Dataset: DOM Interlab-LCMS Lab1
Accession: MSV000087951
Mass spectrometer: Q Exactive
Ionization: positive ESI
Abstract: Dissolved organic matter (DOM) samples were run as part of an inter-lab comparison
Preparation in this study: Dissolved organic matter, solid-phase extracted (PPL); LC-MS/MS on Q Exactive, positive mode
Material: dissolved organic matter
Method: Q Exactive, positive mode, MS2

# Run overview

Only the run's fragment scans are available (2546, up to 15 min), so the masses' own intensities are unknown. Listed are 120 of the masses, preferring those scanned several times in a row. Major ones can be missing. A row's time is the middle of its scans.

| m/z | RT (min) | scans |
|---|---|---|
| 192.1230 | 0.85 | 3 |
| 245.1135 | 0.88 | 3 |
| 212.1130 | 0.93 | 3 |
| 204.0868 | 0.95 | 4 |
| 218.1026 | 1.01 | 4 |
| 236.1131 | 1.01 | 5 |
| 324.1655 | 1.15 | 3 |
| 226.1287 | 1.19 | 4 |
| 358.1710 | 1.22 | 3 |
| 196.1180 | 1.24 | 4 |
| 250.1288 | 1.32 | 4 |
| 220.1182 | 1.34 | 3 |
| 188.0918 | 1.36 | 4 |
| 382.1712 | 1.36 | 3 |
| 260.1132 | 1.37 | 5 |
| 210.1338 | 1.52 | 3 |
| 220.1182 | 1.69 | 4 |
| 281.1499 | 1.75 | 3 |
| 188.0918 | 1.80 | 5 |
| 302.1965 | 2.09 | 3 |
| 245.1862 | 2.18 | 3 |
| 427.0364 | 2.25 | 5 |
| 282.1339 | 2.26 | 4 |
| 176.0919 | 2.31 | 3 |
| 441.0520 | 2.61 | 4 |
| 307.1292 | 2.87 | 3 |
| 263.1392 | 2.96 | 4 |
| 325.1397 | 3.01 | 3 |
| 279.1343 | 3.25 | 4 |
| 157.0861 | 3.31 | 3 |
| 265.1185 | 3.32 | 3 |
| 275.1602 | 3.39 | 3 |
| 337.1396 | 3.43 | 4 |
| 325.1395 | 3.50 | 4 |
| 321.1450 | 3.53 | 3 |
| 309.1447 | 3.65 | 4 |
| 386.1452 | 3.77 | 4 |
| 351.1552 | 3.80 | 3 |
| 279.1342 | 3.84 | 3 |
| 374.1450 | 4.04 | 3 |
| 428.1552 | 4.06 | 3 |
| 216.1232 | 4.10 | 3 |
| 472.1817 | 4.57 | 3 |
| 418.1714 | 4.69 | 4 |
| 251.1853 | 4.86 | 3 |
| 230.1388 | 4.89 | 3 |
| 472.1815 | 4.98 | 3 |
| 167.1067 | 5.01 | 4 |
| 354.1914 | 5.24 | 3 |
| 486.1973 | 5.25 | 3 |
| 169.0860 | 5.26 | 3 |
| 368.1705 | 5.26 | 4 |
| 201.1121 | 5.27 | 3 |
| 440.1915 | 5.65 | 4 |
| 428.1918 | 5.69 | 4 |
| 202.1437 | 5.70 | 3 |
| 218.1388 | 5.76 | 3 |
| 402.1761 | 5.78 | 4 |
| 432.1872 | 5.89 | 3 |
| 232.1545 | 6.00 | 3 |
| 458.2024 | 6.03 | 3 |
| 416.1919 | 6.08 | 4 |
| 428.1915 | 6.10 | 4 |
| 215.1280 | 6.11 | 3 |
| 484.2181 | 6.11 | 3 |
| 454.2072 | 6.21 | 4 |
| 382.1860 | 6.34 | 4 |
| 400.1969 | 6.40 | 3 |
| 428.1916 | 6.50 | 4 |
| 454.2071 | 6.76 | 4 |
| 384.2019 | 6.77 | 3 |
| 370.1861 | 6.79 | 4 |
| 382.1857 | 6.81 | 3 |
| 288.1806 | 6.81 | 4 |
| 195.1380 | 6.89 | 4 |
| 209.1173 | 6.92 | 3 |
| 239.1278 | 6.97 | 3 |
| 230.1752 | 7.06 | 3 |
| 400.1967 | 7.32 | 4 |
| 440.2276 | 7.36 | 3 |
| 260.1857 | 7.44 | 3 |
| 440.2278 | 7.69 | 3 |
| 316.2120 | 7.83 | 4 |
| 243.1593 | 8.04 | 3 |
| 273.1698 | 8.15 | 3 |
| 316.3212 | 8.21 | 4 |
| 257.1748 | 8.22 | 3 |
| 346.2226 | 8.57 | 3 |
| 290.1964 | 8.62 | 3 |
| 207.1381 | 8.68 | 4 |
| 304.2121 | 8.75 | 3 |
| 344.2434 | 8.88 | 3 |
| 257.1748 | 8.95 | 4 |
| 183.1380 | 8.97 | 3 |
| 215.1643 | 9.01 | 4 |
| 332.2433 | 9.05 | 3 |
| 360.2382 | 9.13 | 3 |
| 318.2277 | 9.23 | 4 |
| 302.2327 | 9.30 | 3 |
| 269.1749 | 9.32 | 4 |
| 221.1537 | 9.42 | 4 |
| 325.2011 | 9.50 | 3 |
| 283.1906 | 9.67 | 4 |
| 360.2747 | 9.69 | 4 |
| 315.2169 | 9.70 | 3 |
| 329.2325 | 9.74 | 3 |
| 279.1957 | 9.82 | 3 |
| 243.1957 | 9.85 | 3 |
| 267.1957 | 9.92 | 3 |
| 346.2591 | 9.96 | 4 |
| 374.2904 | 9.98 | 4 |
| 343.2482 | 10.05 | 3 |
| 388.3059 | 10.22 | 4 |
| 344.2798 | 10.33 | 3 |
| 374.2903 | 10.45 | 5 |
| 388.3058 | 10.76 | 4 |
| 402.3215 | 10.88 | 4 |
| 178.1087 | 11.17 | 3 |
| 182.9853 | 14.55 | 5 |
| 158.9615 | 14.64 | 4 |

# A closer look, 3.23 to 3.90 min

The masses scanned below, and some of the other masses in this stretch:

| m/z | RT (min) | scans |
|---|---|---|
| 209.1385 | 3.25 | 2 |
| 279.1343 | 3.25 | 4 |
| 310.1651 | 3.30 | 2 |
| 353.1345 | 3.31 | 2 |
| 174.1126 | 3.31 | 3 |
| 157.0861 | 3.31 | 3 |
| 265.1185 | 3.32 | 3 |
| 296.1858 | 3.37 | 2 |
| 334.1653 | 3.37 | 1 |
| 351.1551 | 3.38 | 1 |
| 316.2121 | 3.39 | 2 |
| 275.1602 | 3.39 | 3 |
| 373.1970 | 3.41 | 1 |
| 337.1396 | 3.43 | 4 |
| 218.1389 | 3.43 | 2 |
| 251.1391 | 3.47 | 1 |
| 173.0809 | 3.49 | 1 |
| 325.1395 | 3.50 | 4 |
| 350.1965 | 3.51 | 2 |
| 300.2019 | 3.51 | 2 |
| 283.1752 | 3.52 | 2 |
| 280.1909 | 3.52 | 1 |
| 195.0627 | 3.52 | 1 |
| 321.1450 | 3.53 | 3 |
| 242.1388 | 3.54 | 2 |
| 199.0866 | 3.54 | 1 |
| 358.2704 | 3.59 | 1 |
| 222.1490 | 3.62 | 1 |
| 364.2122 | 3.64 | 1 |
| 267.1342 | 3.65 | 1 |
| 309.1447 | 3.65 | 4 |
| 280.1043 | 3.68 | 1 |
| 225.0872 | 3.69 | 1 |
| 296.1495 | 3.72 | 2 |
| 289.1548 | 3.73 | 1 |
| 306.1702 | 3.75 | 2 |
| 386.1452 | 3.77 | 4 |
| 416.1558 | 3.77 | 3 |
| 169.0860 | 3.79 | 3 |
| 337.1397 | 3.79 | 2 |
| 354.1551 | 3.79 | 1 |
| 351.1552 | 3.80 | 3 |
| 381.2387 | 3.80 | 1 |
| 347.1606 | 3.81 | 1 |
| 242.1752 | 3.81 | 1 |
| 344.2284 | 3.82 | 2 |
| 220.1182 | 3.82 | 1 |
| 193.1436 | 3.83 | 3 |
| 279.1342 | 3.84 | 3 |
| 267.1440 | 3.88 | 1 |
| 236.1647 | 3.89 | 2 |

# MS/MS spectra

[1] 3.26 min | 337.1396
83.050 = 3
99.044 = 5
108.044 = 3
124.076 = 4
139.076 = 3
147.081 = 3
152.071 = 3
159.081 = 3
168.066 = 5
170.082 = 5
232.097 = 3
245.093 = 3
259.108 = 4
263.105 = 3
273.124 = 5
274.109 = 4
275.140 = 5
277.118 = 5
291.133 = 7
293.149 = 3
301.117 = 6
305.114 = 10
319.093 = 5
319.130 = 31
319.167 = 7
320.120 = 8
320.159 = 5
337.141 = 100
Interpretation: Composition C16H21N2O6+; not identified further.

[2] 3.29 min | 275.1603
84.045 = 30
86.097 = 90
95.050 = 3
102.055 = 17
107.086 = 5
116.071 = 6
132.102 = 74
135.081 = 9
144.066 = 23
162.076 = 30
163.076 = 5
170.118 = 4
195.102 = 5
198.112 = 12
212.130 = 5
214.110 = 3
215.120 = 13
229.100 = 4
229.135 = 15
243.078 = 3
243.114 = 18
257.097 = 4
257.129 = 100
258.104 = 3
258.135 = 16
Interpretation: Ion C12H23N2O5+, likely [M+H]+ of C12H22N2O5; structure open. Likely class: Carboxylic acids and derivatives.
Assigned peaks:
84.045 = C4H6NO+
86.097 = C5H12N+
102.055 = C4H8NO2+
107.086 = C8H11+
116.071 = C5H10NO2+
132.102 = C6H14NO2+
135.081 = C9H11O+
144.066 = C6H10NO3+
162.076 = C6H12NO4+
163.076 = C10H11O2+
195.102 = C11H15O3+
198.112 = C10H16NO3+

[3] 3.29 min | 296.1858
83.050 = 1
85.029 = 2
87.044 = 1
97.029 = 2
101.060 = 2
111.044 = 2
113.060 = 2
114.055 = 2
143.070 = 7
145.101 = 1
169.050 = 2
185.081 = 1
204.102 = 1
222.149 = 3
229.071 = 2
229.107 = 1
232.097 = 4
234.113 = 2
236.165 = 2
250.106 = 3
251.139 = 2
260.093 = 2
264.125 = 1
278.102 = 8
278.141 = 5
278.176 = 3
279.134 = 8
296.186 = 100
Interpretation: Tentative composition C16H26NO4+. This scan alone may not settle the call.
Assigned peaks:
83.050 = C5H7O+
85.029 = C4H5O2+
87.044 = C4H7O2+
97.029 = C5H5O2+
101.060 = C5H9O2+
111.044 = C6H7O2+
113.060 = C6H9O2+
114.055 = C5H8NO2+
143.070 = C7H11O3+
145.101 = C11H13+
169.050 = C8H9O4+
185.081 = C9H13O4+
222.149 = C13H20NO2+
234.113 = C13H16NO3+
236.165 = C14H22NO2+
278.176 = C16H24NO3+
296.186 = C16H26NO4+ (precursor)

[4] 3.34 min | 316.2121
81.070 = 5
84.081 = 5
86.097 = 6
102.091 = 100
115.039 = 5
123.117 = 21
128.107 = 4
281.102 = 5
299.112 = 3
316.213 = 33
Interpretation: Ion C16H30NO5+, likely [M+H]+ of C16H29NO5; structure open.
Assigned peaks:
81.070 = C6H9+
84.081 = C5H10N+
86.097 = C5H12N+
102.091 = C5H12NO+
115.039 = C5H7O3+
123.117 = C9H15+
128.107 = C7H14NO+
316.213 = C16H30NO5+ (precursor)
Ranked candidates for C16H29NO5 [M+H]+:
COC(=O)CCC(=O)OCCN1C(C)(C)CC(O)CC1(C)C: 0.11
CC1(C)CC(OC(=O)CCCC(=O)O)CC(C)(C)N1CCO (in silico): 0.03
COC(=O)CCC(=O)OC1CC(C)(C)N(CCO)C(C)(C)C1 (in silico): 0.03
none of these: 0.83

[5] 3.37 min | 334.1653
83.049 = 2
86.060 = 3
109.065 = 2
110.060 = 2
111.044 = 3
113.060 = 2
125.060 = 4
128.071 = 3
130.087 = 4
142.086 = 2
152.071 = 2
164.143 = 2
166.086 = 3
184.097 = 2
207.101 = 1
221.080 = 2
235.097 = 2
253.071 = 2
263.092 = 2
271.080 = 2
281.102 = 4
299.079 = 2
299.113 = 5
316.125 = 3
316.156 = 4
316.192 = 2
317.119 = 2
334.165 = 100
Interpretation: By mass alone: 166.086 C9H12NO2+, 164.143 C11H18N+, 152.071 C8H10NO2+, 142.086 C7H12NO2+, 130.087 C6H12NO2+, 128.071 C6H10NO2+, 125.060 C7H9O2+, 113.060 C6H9O2+, 111.044 C6H7O2+, 110.060 C6H8NO+, 109.065 C7H9O+, 86.060 C4H8NO+, 83.049 C5H7O+. Formula: undetermined. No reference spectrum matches.

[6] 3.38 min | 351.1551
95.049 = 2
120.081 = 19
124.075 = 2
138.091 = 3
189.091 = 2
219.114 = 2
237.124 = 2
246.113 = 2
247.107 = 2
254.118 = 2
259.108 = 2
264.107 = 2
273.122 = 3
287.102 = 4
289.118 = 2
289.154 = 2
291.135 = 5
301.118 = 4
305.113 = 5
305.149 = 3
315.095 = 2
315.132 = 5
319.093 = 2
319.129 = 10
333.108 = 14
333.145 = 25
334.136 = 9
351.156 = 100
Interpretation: Ion C17H23N2O6+, likely [M+H]+ of C17H22N2O6; structure open.
Assigned peaks:
95.049 = C6H7O+
120.081 = C8H10N+
124.075 = C7H10NO+
138.091 = C8H12NO+
189.091 = C12H13O2+
219.114 = C12H15N2O2+
237.124 = C12H17N2O3+
246.113 = C14H16NO3+
247.107 = C13H15N2O3+
254.118 = C16H16NO2+
259.108 = C14H15N2O3+
289.118 = C15H17N2O4+
291.135 = C15H19N2O4+
301.118 = C16H17N2O4+
305.113 = C15H17N2O5+
305.149 = C16H21N2O4+
319.129 = C16H19N2O5+
333.145 = C17H21N2O5+
351.156 = C17H23N2O6+ (precursor)
Ranked candidates for C17H22N2O6 [M+H]+:
NC1C2C(CC(=O)O)OCC=C3CN4CCC1(C(=O)C(=O)O)C4CC32: 0.12
none of these: 0.88

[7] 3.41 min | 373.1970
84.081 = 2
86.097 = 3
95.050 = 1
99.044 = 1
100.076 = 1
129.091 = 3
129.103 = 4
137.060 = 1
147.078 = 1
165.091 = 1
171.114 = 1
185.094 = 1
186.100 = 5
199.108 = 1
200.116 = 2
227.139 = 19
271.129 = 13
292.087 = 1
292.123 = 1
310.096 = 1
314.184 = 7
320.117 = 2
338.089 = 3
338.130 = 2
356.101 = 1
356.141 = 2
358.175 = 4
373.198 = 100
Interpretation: Mass differences fit C6H10O4 to 227.139. By mass alone: 137.060 C8H9O2+, 129.103 C6H13N2O+, 129.091 C7H13O2+, 99.044 C5H7O2+, 86.097 C5H12N+, 84.081 C5H10N+. Commonly read as 86.097 (leucine or isoleucine immonium), though other structures fit. Tentative formulas, best first: C17H29N2O7+ 0.43. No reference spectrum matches.

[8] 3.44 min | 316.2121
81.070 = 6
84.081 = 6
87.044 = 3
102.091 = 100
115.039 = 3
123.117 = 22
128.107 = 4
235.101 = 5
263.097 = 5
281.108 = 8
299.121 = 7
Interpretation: Ion C16H30NO5+, likely [M+H]+ of C16H29NO5; structure open.
Assigned peaks:
81.070 = C6H9+
84.081 = C5H10N+
102.091 = C5H12NO+
123.117 = C9H15+

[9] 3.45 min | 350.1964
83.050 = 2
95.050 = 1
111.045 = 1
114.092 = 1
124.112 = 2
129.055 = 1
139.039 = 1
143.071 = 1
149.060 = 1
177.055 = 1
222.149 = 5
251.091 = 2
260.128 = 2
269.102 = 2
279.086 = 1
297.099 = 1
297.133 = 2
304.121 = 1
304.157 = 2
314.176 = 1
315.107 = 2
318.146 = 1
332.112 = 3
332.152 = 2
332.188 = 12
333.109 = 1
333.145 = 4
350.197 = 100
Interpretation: Tentative composition C19H28NO5+. This scan alone may not settle the call.

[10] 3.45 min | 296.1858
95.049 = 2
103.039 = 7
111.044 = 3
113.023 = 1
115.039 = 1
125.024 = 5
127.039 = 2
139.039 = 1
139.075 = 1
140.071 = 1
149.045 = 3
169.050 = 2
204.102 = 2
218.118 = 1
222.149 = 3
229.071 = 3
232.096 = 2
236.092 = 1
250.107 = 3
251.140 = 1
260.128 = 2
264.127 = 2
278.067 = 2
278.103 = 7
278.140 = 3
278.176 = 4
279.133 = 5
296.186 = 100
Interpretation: Tentative composition C16H26NO4+.

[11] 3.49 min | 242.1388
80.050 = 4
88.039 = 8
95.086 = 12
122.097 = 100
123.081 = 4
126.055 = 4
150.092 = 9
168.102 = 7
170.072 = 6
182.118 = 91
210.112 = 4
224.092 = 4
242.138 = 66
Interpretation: [M+H]+ of C12H19NO4; best candidate, uncertain: C=C(C)C1CNC(C(=O)OC)C1CC(=O)OC. Likely class: Carboxylic acids and derivatives.
Assigned peaks:
80.050 = C5H6N+
88.039 = C3H6NO2+
95.086 = C7H11+
122.097 = C8H12N+
126.055 = C6H8NO2+
150.092 = C9H12NO+
168.102 = C9H14NO2+
182.118 = C10H16NO2+
242.138 = C12H20NO4+ (precursor)
Ranked candidates for C12H19NO4 [M+H]+:
C=C(C)C1CNC(C(=O)OC)C1CC(=O)OC: 0.63
none of these: 0.37

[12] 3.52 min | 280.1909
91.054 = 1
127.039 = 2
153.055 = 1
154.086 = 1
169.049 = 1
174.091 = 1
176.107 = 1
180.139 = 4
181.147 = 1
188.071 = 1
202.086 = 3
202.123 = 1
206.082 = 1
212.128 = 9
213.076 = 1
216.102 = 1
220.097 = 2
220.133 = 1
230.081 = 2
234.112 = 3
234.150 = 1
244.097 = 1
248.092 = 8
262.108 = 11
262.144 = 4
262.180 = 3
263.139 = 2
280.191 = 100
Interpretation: Tentative composition C16H26NO3+.

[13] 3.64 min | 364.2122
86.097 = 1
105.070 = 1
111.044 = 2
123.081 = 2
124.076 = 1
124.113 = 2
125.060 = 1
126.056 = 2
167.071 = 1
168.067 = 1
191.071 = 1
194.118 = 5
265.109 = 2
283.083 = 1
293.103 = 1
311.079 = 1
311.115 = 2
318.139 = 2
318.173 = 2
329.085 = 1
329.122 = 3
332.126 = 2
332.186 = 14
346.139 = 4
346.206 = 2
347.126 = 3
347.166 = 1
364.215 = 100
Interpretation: Mass differences fit CH4O to 332.186. By mass alone: 126.056 C6H8NO2+, 125.060 C7H9O2+, 124.113 C8H14N+, 124.076 C7H10NO+, 123.081 C8H11O+, 111.044 C6H7O2+, 105.070 C8H9+, 86.097 C5H12N+. Tentative formulas, best first: C20H30NO5+ 0.31. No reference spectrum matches.

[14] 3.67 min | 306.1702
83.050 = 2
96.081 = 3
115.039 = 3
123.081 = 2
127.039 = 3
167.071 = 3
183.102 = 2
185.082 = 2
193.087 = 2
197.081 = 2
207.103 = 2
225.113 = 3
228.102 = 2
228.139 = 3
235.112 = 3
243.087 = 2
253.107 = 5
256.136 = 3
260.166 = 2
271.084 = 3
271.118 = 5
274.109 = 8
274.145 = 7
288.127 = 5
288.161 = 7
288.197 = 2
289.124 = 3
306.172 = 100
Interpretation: Tentative composition C17H24NO4+.

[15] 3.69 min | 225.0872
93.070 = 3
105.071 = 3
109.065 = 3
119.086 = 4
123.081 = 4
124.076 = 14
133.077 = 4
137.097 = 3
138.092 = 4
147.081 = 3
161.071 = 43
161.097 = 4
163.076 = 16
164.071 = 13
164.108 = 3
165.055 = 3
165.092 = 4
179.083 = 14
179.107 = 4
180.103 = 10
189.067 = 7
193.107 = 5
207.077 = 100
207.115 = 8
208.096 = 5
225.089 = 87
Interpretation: Ion C10H13N2O4+, likely [M+H]+ of C10H12N2O4; structure open.
Assigned peaks:
124.076 = C7H10NO+
133.077 = C8H9N2+
161.071 = C9H9N2O+
164.071 = C9H10NO2+
189.067 = C10H9N2O2+
207.077 = C10H11N2O3+
225.089 = C10H13N2O4+ (precursor)

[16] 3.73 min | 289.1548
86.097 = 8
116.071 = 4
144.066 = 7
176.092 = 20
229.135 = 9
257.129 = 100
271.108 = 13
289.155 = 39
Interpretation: [M+H]+ of C16H20N2O3; best candidate, uncertain: COC(=O)c1ccc(C)cc1C1=NC(C)(C(C)C)C(=O)N1.
Assigned peaks:
86.097 = C5H12N+
116.071 = C5H10NO2+
144.066 = C6H10NO3+
229.135 = C14H17N2O+
257.129 = C15H17N2O2+
289.155 = C16H21N2O3+ (precursor)
Ranked candidates for C16H20N2O3 [M+H]+:
COC(=O)c1ccc(C)cc1C1=NC(C)(C(C)C)C(=O)N1: 0.60
Imazamethabenz methyl (meta), COC(=O)c1cc(C)ccc1C1=NC(C)(C(C)C)C(=O)N1: 0.16
Rollipyrrole, C=CC1=C(C)C(=O)NC1(C=C1NC(=O)C(CC)=C1C)OC: 0.06
CCC1=C(C)C(=O)NC1=Cc1[nH]c(C)c(C(=O)OC)c1C: 0.04
none of these: 0.14

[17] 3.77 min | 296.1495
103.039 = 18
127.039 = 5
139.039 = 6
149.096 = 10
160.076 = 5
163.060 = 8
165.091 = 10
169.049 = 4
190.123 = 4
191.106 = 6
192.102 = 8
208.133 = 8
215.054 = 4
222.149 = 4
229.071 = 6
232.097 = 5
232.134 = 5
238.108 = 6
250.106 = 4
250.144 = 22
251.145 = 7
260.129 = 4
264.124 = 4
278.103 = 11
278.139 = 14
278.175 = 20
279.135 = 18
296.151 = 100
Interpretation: Ion C15H22NO5+, likely [M+H]+ of C15H21NO5; structure open.
Assigned peaks:
103.039 = C4H7O3+
127.039 = C6H7O3+
139.039 = C7H7O3+
149.096 = C10H13O+
160.076 = C10H10NO+
163.060 = C6H11O5+
165.091 = C10H13O2+
169.049 = C8H9O4+
190.123 = C12H16NO+
191.106 = C12H15O2+
192.102 = C11H14NO2+
208.133 = C12H18NO2+
222.149 = C13H20NO2+
232.097 = C13H14NO3+
232.134 = C14H18NO2+
238.108 = C12H16NO4+
250.144 = C14H20NO3+
260.129 = C15H18NO3+
278.139 = C15H20NO4+
296.151 = C15H22NO5+ (precursor)

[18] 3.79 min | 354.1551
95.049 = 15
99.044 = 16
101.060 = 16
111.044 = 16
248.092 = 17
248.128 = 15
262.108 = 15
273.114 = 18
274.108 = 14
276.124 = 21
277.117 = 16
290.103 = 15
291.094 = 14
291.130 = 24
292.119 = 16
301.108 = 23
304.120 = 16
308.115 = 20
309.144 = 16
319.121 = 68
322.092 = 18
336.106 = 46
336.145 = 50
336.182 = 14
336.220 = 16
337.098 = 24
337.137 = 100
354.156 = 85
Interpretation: Tentative composition C17H24NO7+.

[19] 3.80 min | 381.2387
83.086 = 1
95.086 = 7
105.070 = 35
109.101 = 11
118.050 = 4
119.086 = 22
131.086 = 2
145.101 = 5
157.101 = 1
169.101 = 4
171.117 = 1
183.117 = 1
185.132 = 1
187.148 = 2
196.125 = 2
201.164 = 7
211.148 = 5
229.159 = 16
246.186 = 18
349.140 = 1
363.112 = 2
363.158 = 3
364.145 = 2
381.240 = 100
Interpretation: Tentative composition C20H33N2O5+. This ion alone may not settle the call.
Assigned peaks:
95.086 = C7H11+
105.070 = C8H9+
109.101 = C8H13+
118.050 = C4H8NO3+
119.086 = C9H11+
131.086 = C10H11+
145.101 = C11H13+
169.101 = C13H13+
183.117 = C14H15+
185.132 = C14H17+
187.148 = C14H19+
201.164 = C15H21+
229.159 = C16H21O+
246.186 = C16H24NO+
381.240 = C20H33N2O5+ (precursor)

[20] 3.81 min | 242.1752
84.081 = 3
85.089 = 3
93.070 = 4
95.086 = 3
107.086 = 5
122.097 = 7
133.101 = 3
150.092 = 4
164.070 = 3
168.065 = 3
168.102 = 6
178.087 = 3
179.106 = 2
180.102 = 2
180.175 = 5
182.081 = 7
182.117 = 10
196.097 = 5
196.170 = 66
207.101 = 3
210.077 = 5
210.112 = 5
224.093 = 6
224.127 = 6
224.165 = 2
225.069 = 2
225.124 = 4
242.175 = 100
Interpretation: Ion C13H24NO3+, likely [M+H]+ of C13H23NO3; structure open.
Assigned peaks:
84.081 = C5H10N+
93.070 = C7H9+
95.086 = C7H11+
107.086 = C8H11+
122.097 = C8H12N+
133.101 = C10H13+
168.102 = C9H14NO2+
180.175 = C12H22N+
182.117 = C10H16NO2+
196.170 = C12H22NO+
242.175 = C13H24NO3+ (precursor)

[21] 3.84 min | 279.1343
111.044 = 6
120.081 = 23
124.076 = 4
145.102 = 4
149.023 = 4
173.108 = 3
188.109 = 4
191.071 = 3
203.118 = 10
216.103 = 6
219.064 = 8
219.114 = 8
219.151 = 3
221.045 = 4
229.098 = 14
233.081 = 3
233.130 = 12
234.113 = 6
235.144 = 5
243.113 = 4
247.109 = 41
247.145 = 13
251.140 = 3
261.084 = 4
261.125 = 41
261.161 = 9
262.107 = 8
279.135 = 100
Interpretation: Composition C14H19N2O4+; not identified further.

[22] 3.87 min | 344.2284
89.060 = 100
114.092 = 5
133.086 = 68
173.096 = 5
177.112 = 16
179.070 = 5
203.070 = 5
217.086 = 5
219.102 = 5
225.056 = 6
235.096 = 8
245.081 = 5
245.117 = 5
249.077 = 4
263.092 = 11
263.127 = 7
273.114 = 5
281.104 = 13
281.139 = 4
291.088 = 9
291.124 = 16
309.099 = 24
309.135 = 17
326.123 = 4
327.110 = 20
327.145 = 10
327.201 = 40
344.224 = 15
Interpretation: [M+NH4]+ of C14H30O8; probably heptaethylene glycol, OCCOCCOCCOCCOCCOCCOCCO or a near isomer.
Assigned peaks:
89.060 = C4H9O2+
133.086 = C6H13O3+
173.096 = C12H13O+
177.112 = C8H17O4+
179.070 = C10H11O3+
327.201 = C14H31O8+
Ranked candidates for C14H30O8 [M+NH4]+:
heptaethylene glycol, OCCOCCOCCOCCOCCOCCOCCO: 0.14
none of these: 0.86

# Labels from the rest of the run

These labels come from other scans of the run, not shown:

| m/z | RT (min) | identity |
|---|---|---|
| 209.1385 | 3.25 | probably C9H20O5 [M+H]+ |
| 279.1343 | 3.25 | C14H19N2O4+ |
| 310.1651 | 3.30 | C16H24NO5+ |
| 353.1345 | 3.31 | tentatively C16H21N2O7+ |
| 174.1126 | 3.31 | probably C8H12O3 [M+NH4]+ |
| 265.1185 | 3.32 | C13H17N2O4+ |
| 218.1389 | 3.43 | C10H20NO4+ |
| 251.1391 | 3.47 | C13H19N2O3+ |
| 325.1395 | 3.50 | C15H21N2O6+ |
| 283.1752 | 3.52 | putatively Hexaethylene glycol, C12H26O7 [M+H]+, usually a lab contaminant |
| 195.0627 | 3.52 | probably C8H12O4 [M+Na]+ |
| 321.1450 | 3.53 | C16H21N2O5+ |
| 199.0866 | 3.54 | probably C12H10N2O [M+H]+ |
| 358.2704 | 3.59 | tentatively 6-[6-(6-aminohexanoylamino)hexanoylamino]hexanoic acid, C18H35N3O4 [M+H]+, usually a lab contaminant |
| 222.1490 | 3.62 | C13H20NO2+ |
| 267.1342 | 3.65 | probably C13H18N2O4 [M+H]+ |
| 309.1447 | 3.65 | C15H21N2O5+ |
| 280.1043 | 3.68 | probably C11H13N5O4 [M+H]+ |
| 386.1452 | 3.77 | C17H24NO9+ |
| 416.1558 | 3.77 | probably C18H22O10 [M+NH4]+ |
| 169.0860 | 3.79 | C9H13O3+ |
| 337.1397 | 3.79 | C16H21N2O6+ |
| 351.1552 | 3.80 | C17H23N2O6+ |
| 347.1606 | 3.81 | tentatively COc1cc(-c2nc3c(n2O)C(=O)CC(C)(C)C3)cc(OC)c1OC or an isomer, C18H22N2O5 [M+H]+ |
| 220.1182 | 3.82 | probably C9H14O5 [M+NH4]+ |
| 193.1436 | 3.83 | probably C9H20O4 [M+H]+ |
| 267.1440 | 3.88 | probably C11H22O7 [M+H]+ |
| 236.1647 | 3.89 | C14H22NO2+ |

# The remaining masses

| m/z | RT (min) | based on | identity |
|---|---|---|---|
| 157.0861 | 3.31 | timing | probably [M+H]+ of the molecule that gives 174.1126 (C8H12O3) |
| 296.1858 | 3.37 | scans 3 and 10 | tentatively C16H26NO4+ |
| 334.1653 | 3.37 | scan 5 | unlabelled |
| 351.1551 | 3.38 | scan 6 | probably C17H22N2O6 [M+H]+ |
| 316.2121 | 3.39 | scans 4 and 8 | probably C16H29NO5 [M+H]+ |
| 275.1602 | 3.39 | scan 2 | probably C12H22N2O5 [M+H]+ |
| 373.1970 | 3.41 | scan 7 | unlabelled |
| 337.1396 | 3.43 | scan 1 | probably C16H21N2O6+ |
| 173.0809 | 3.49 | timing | probably [M+H]+ of the molecule that gives 195.0627 (C8H12O4) |
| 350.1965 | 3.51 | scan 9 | tentatively C19H28NO5+ |
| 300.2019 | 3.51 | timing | probably [M+NH4]+ of the molecule that gives 283.1752 (putatively Hexaethylene glycol), usually a lab contaminant |
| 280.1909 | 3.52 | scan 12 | tentatively C16H26NO3+ |
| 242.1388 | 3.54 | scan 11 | tentatively C=C(C)C1CNC(C(=O)OC)C1CC(=O)OC, C12H19NO4 [M+H]+ |
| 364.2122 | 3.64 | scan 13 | unlabelled |
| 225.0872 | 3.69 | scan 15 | probably C10H12N2O4 [M+H]+ |
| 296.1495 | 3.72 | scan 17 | probably C15H21NO5 [M+H]+ |
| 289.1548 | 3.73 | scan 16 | tentatively COC(=O)c1ccc(C)cc1C1=NC(C)(C(C)C)C(=O)N1, C16H20N2O3 [M+H]+ |
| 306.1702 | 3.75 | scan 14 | tentatively C17H24NO4+ |
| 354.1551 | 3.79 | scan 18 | tentatively C17H24NO7+ |
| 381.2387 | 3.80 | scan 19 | tentatively C20H33N2O5+ |
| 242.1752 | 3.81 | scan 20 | probably C13H23NO3 [M+H]+ |
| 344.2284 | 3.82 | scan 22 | likely heptaethylene glycol or an isomer, C14H30O8 [M+NH4]+, usually a lab contaminant |
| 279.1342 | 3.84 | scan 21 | probably C14H19N2O4+ |

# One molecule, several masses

- At 3.31 min, 2 masses probably come from one molecule, C8H12O3: 174.1126 [M+NH4]+ and 157.0861 [M+H]+.
- At 3.52 min, 2 masses probably come from one molecule, putatively Hexaethylene glycol (C12H26O7), usually a lab contaminant: 283.1752 [M+H]+ and 300.2019 [M+NH4]+.
- At 3.52 min, 2 masses probably come from one molecule, C8H12O4: 195.0627 [M+Na]+ and 173.0809 [M+H]+.